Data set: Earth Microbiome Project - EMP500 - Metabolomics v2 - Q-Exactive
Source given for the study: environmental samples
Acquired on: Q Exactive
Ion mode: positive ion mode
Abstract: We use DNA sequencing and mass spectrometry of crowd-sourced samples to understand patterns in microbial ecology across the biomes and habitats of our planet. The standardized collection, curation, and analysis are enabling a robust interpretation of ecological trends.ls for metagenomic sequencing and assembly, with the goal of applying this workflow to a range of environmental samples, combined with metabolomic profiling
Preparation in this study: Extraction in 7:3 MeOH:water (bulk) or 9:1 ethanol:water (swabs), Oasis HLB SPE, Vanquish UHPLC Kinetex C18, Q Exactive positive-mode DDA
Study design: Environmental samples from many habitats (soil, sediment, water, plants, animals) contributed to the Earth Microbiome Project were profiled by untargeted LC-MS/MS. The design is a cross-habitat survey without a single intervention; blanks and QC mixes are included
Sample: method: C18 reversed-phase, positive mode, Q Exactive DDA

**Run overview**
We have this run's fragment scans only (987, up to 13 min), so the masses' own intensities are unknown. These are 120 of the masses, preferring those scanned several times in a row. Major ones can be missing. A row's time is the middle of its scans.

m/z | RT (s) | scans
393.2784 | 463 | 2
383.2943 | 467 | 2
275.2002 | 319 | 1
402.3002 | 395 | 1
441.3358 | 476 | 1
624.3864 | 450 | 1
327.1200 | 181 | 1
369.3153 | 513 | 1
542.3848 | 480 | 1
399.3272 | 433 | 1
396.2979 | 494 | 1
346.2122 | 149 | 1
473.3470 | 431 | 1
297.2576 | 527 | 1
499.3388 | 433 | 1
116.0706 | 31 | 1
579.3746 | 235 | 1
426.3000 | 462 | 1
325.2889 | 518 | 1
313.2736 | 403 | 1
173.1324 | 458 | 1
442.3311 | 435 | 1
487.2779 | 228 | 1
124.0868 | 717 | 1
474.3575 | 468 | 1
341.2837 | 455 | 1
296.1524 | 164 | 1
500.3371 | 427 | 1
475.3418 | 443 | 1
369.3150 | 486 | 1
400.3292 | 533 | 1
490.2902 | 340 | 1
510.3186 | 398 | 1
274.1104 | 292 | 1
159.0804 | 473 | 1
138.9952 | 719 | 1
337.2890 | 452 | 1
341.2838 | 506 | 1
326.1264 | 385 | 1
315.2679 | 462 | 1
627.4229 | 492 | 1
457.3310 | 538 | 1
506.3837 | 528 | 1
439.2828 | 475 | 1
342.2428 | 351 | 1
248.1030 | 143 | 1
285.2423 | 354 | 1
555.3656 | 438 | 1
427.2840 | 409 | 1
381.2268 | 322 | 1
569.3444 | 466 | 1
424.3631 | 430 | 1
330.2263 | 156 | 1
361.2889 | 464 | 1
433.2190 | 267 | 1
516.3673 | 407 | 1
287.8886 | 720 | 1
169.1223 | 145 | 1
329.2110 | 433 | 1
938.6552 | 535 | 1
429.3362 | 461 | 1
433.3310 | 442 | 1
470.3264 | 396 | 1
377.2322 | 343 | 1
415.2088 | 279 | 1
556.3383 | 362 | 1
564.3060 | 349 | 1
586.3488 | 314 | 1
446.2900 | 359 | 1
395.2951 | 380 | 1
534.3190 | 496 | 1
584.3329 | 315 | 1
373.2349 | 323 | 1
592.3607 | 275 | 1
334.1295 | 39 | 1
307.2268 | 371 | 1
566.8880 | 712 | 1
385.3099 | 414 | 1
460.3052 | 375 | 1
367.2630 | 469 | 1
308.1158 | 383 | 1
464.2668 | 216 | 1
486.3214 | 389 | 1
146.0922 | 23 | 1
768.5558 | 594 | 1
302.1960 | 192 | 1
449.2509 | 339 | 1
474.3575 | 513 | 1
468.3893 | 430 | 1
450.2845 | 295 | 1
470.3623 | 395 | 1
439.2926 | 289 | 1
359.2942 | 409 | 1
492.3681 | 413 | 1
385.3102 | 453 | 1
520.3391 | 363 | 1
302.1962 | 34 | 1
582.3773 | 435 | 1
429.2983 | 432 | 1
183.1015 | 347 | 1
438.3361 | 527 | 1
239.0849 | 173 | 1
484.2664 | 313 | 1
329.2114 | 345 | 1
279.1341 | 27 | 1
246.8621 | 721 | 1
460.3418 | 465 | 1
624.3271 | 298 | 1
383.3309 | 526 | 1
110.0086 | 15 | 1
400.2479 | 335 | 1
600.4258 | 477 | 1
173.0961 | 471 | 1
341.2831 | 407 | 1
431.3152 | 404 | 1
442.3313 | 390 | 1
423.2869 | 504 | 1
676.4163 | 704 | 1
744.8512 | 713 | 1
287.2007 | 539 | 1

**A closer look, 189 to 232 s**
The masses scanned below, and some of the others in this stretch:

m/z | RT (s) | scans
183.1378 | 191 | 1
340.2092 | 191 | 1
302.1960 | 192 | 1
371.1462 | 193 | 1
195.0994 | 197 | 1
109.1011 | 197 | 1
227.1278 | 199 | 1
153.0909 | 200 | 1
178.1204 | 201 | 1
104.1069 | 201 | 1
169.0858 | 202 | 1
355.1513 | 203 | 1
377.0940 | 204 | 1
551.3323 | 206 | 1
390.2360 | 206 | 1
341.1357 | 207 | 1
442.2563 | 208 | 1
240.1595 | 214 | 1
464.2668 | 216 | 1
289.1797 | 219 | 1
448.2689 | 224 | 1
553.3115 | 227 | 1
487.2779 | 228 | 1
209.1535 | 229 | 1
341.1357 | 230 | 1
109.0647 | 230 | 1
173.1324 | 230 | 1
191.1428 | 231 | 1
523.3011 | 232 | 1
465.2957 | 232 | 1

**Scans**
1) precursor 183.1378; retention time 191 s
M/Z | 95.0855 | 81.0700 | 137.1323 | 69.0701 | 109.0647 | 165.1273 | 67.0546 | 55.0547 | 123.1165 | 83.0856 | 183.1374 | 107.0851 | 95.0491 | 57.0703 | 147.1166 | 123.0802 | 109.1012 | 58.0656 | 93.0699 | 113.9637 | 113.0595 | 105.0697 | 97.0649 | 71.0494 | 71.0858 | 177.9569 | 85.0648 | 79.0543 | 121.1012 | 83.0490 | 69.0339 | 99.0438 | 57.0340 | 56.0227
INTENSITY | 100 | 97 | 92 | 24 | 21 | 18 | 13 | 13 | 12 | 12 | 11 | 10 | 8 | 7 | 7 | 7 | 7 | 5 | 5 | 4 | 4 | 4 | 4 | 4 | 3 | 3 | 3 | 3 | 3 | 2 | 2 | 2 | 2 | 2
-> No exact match. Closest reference: FA 9:2 ([M+H]+ 155.1067), shifted by +28.0313 (+C2H4). 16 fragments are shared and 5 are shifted. So [M+H]+ of C11H18O2. Probably C2H4 more (chain two carbons longer, or two methyls); the site is not known. The link is tentative.
Peaks:
- 183.1374 C11H19O2+ precursor
- 165.1273 C11H17O+ (loss of H2O)
- 147.1166 C11H15+ (loss of 2 H2O)
- 137.1323 C10H17+ (loss of CH2O2)
- 123.0802 C8H11O+ (loss of C3H8O)
- 113.0595 C6H9O2+ (loss of C5H10)
- 109.1012 C8H13+ (loss of C3H6O2)
- 109.0647 C7H9O+ (loss of C4H10O)
- 107.0851 C8H11+ (loss of C3H8O2)
- 99.0438 C5H7O2+ (loss of C6H12)
- 97.0649 C6H9O+ (loss of C5H10O)
- 95.0855 C7H11+ (loss of C4H8O2)
- 95.0491 C6H7O+ (loss of C5H12O)
- 93.0699 C7H9+ (loss of C4H10O2)
- 85.0648 C5H9O+ (loss of C6H10O)
- 83.0856 C6H11+
- 81.0700 C6H9+
- 79.0543 C6H7+
- 71.0494 C4H7O+
- 69.0701 C5H9+
- 67.0546 C5H7+
- 57.0703 C4H9+
- 57.0340 C3H5O+
- 55.0547 C4H7+

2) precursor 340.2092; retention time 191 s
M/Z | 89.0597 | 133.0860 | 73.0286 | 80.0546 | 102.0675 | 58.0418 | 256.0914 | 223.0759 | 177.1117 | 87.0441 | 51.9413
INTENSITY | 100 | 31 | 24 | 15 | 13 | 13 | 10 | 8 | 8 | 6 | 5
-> Best ion formula, uncertain: C16H31NNaO5+. This ion alone may not settle the call. Confidence 0.83.
Peaks:
- 177.1117 C8H17O4+
- 89.0597 C4H9O2+
- 87.0441 C4H7O2+
- 73.0286 C3H5O2+

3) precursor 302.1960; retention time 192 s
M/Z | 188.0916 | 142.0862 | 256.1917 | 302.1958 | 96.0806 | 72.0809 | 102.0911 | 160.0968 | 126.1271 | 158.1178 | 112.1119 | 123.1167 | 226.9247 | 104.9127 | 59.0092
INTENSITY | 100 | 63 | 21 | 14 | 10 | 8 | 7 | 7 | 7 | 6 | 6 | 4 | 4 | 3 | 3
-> C15H28NO5+; most likely C15H27NO5 as [M+H]+. No structure assigned. Confidence 0.96. Class: Carboxylic acids and derivatives.
Peaks:
- 302.1958 C15H28NO5+ precursor
- 188.0916 C8H14NO4+
- 160.0968 C7H14NO3+
- 158.1178 C8H16NO2+
- 142.0862 C7H12NO2+
- 126.1271 C8H16N+
- 112.1119 C7H14N+
- 102.0911 C5H12NO+
- 96.0806 C6H10N+
- 72.0809 C4H10N+

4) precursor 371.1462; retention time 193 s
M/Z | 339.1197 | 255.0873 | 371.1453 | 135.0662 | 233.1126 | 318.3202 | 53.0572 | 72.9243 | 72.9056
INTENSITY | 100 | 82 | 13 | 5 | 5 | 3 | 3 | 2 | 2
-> Composition C19H24NaO6+; not identified further. This ion alone may not settle the call. Confidence 0.91.
Peaks:
- 371.1453 C19H24NaO6+ precursor
- 339.1197 C18H20NaO5+ (loss of CH4O)

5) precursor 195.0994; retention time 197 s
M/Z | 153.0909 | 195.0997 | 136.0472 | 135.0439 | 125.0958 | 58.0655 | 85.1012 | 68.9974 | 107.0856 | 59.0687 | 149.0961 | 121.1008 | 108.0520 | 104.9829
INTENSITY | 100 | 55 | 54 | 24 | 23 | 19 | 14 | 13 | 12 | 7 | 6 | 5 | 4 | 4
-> By mass alone: 125.0958 C8H13O+, 85.1012 C6H13+, 58.0655 C3H8N+.

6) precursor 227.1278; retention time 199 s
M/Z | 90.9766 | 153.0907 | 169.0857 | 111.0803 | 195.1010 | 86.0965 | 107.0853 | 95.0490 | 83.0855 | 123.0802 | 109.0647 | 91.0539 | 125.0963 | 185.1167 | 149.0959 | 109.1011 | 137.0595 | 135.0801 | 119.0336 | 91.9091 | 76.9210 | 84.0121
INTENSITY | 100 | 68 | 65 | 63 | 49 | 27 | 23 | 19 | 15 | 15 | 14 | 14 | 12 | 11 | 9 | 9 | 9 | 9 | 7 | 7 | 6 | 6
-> Precursor loses CH4O to 195.1010, C2H2O to 185.1167. By mass alone: 149.0959 C10H13O+, 135.0801 C9H11O+, 125.0963 C8H13O+, 123.0802 C8H11O+, 119.0336 C4H7O4+, 111.0803 C7H11O+, 109.1011 C8H13+, 109.0647 C7H9O+, 107.0853 C8H11+, 95.0490 C6H7O+, 91.0539 C7H7+, 86.0965 C5H12N+, 83.0855 C6H11+.

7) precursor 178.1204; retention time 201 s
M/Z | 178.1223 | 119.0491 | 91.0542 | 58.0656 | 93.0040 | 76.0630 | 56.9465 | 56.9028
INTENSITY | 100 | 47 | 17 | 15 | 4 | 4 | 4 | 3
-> C11H16NO+; most likely C11H15NO as [M+H]+. No structure assigned. Confidence 0.79.
Peaks:
- 178.1223 C11H16NO+ precursor
- 119.0491 C8H7O+ (loss of C3H9N)
- 91.0542 C7H7+ (loss of C4H9NO)
- 58.0656 C3H8N+

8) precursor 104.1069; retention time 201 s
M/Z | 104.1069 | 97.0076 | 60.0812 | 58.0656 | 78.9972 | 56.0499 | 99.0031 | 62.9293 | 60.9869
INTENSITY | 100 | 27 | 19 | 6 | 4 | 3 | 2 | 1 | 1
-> Composition C5H14NO+; not identified further.

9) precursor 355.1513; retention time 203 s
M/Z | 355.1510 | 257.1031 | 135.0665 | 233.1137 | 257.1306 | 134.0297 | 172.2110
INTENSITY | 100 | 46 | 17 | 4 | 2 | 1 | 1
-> Best ion formula, uncertain: C19H24NaO5+. This ion alone may not settle the call.

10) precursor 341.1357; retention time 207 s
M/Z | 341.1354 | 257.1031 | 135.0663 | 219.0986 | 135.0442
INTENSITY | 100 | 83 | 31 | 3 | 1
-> C16H17N6O3+; most likely C16H16N6O3 as [M+H]+. No structure assigned. Confidence 0.74.
Peaks:
- 341.1354 C16H17N6O3+ precursor
- 257.1031 C13H13N4O2+ (loss of C3H4N2O)
- 135.0663 C6H7N4+
Possible structures for C16H16N6O3 [M+H]+ (probability):
- clathridimine, CN1C(=N)NC(=Nc2nc(Cc3ccc4c(c3)OCO4)cn2C)C1=O 0.14
- Cc1noc(CNc2ncc(Cc3ccc4c(c3)OCO4)c(N)n2)n1 (in silico) 0.05
- other 0.81

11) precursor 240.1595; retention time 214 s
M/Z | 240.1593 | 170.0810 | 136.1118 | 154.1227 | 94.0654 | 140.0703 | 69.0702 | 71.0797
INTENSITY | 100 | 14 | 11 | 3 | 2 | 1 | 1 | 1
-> C13H22NO3+; most likely C13H21NO3 as [M+H]+. No structure assigned. Confidence 0.71.
Peaks:
- 240.1593 C13H22NO3+ precursor
- 170.0810 C8H12NO3+ (loss of C5H10)
- 154.1227 C9H16NO+ (loss of C4H6O2)
- 140.0703 C7H10NO2+
- 136.1118 C9H14N+
- 94.0654 C6H8N+
- 69.0702 C5H9+

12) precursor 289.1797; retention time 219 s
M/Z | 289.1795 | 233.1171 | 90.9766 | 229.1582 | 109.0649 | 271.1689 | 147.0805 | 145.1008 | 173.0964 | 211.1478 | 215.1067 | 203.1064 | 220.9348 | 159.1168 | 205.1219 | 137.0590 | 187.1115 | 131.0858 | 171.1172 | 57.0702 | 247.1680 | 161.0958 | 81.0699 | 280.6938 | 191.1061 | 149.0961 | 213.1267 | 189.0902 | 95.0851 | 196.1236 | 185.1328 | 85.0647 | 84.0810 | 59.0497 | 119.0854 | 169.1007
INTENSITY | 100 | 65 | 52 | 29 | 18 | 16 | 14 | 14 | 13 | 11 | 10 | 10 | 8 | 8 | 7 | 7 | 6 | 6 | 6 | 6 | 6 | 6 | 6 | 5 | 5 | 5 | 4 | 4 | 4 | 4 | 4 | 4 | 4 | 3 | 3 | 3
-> Composition C18H25O3+; not identified further. Confidence 0.99.
Peaks:
- 289.1795 C18H25O3+ precursor
- 271.1689 C18H23O2+ (loss of H2O)
- 233.1171 C14H17O3+ (loss of C4H8)
- 229.1582 C16H21O+ (loss of C2H4O2)
- 215.1067 C14H15O2+ (loss of C4H10O)
- 213.1267 C15H17O+ (loss of C3H8O2)
- 211.1478 C16H19+ (loss of C2H6O3)
- 205.1219 C13H17O2+ (loss of C5H8O)
- 203.1064 C13H15O2+ (loss of C5H10O)
- 191.1061 C12H15O2+ (loss of C6H10O)
- 189.0902 C12H13O2+
- 187.1115 C13H15O+
- 185.1328 C14H17+
- 173.0964 C12H13O+
- 171.1172 C13H15+
- 169.1007 C13H13+
- 161.0958 C11H13O+
- 159.1168 C12H15+
- 149.0961 C10H13O+
- 147.0805 C10H11O+
- 145.1008 C11H13+
- 137.0590 C8H9O2+
- 131.0858 C10H11+
- 119.0854 C9H11+
- 109.0649 C7H9O+
- 95.0851 C7H11+
- 85.0647 C5H9O+
- 81.0699 C6H9+
- 59.0497 C3H7O+
- 57.0702 C4H9+

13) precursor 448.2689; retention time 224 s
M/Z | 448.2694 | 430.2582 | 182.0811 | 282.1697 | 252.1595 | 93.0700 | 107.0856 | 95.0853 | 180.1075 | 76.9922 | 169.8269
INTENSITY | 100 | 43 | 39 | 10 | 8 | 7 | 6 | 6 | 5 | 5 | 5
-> Best ion formula, uncertain: C25H38NO6+. This ion alone may not settle the call. Confidence 0.69.
Peaks:
- 448.2694 C25H38NO6+ precursor
- 430.2582 C25H36NO5+ (loss of H2O)
- 282.1697 C15H24NO4+
- 252.1595 C14H22NO3+
- 182.0811 C9H12NO3+
- 107.0856 C8H11+
- 95.0853 C7H11+
- 93.0700 C7H9+

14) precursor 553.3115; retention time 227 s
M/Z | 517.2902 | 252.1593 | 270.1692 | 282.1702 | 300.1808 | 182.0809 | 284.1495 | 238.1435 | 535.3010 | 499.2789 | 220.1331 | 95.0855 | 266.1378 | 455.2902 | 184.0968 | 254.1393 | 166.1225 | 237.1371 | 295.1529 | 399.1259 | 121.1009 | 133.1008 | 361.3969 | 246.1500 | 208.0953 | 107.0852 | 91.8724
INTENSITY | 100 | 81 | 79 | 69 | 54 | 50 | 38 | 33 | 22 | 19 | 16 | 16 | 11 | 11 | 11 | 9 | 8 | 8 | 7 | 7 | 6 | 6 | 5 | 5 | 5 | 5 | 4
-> Best ion formula, uncertain: C28H45N2O9+. Confidence 0.77.
Peaks:
- 535.3010 C28H43N2O8+ (loss of H2O)
- 517.2902 C28H41N2O7+ (loss of 2 H2O)
- 499.2789 C28H39N2O6+ (loss of 3 H2O)
- 455.2902 C27H39N2O4+
- 300.1808 C15H26NO5+
- 284.1495 C14H22NO5+
- 282.1702 C15H24NO4+
- 270.1692 C14H24NO4+
- 266.1378 C14H20NO4+
- 254.1393 C13H20NO4+
- 252.1593 C14H22NO3+
- 238.1435 C13H20NO3+
- 220.1331 C13H18NO2+
- 184.0968 C9H14NO3+
- 182.0809 C9H12NO3+
- 166.1225 C10H16NO+
- 107.0852 C8H11+
- 95.0855 C7H11+

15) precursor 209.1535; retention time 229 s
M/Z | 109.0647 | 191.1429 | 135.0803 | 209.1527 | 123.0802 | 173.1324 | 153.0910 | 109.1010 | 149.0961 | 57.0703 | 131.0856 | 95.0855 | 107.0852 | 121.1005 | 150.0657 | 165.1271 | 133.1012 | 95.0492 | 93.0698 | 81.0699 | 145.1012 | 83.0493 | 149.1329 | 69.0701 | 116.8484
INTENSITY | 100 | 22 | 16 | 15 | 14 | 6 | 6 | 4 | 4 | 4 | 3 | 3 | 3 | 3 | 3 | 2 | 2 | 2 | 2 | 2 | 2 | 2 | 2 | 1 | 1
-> C13H21O2+; most likely C13H20O2 as [M+H]+. No structure assigned. Confidence 0.83.
Peaks:
- 209.1527 C13H21O2+ precursor
- 191.1429 C13H19O+ (loss of H2O)
- 173.1324 C13H17+ (loss of 2 H2O)
- 153.0910 C9H13O2+ (loss of C4H8)
- 135.0803 C9H11O+ (loss of C4H10O)
- 123.0802 C8H11O+ (loss of C5H10O)
- 109.0647 C7H9O+

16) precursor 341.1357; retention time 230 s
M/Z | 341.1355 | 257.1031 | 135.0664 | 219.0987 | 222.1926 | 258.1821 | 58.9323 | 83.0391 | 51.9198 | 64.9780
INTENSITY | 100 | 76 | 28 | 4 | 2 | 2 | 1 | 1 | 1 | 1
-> C16H17N6O3+; most likely C16H16N6O3 as [M+H]+. No structure assigned. Confidence 0.74.
Peaks:
- 341.1355 C16H17N6O3+ precursor
- 257.1031 C13H13N4O2+ (loss of C3H4N2O)
- 219.0987 C9H11N6O+
- 135.0664 C6H7N4+
Possible structures for C16H16N6O3 [M+H]+ (probability):
- clathridimine, CN1C(=N)NC(=Nc2nc(Cc3ccc4c(c3)OCO4)cn2C)C1=O 0.14
- Cc1noc(CNc2ncc(Cc3ccc4c(c3)OCO4)c(N)n2)n1 (in silico) 0.05
- other 0.81

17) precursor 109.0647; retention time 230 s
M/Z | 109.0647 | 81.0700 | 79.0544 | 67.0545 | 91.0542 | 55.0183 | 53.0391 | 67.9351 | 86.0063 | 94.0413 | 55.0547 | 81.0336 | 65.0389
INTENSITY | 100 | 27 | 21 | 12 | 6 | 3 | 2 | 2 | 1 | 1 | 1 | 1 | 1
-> Composition C7H9O+; not identified further. Confidence 1.00.
Peaks:
- 109.0647 C7H9O+ precursor
- 91.0542 C7H7+ (loss of H2O)
- 81.0700 C6H9+ (loss of CO)
- 79.0544 C6H7+ (loss of CH2O)
- 67.0545 C5H7+ (loss of C2H2O)
- 55.0183 C3H3O+ (loss of C4H6)
- 53.0391 C4H5+ (loss of C3H4O)

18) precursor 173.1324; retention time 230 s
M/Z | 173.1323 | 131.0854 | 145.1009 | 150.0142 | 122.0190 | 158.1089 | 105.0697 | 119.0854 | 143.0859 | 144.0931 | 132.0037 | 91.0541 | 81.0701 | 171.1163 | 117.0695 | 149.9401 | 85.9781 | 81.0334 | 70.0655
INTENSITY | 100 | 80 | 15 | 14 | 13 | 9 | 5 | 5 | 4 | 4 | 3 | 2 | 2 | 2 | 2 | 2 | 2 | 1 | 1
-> Composition C13H17+; not identified further. Confidence 1.00.
Peaks:
- 173.1323 C13H17+ precursor
- 158.1089 C12H14+•
- 145.1009 C11H13+ (loss of C2H4)
- 143.0859 C11H11+ (loss of C2H6)
- 131.0854 C10H11+ (loss of C3H6)
- 119.0854 C9H11+ (loss of C4H6)
- 105.0697 C8H9+ (loss of C5H8)

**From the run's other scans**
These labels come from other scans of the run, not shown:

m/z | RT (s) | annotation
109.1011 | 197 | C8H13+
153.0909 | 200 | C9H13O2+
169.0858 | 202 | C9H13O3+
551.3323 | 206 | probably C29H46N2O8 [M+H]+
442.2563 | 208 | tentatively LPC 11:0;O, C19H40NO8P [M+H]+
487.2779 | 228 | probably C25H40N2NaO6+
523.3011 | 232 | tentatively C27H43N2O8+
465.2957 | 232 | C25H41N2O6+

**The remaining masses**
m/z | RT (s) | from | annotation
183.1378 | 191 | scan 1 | probably C11H18O2 [M+H]+
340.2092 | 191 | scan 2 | tentatively C16H31NNaO5+
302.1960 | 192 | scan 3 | probably C15H27NO5 [M+H]+
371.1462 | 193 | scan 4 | probably C19H24NaO6+
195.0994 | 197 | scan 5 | unknown
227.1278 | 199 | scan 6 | unknown
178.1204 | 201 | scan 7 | probably C11H15NO [M+H]+
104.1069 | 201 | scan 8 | probably C5H14NO+
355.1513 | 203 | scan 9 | tentatively C19H24NaO5+
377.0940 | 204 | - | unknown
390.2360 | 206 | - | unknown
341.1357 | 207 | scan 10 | probably C16H16N6O3 [M+H]+
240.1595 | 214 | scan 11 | probably C13H21NO3 [M+H]+
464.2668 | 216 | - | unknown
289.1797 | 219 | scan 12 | C18H25O3+
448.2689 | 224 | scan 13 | tentatively C25H38NO6+
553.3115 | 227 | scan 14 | tentatively C28H45N2O9+
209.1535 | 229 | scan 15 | probably C13H20O2 [M+H]+
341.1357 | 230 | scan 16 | probably C16H16N6O3 [M+H]+
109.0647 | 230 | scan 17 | C7H9O+
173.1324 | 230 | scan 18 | C13H17+
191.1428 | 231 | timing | probably [M+H-H2O]+ of the molecule that gives 209.1535 (C13H20O2)

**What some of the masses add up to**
- At 229 s, 2 masses probably come from one molecule, C13H20O2: 209.1535 [M+H]+ and 191.1428 [M+H-H2O]+.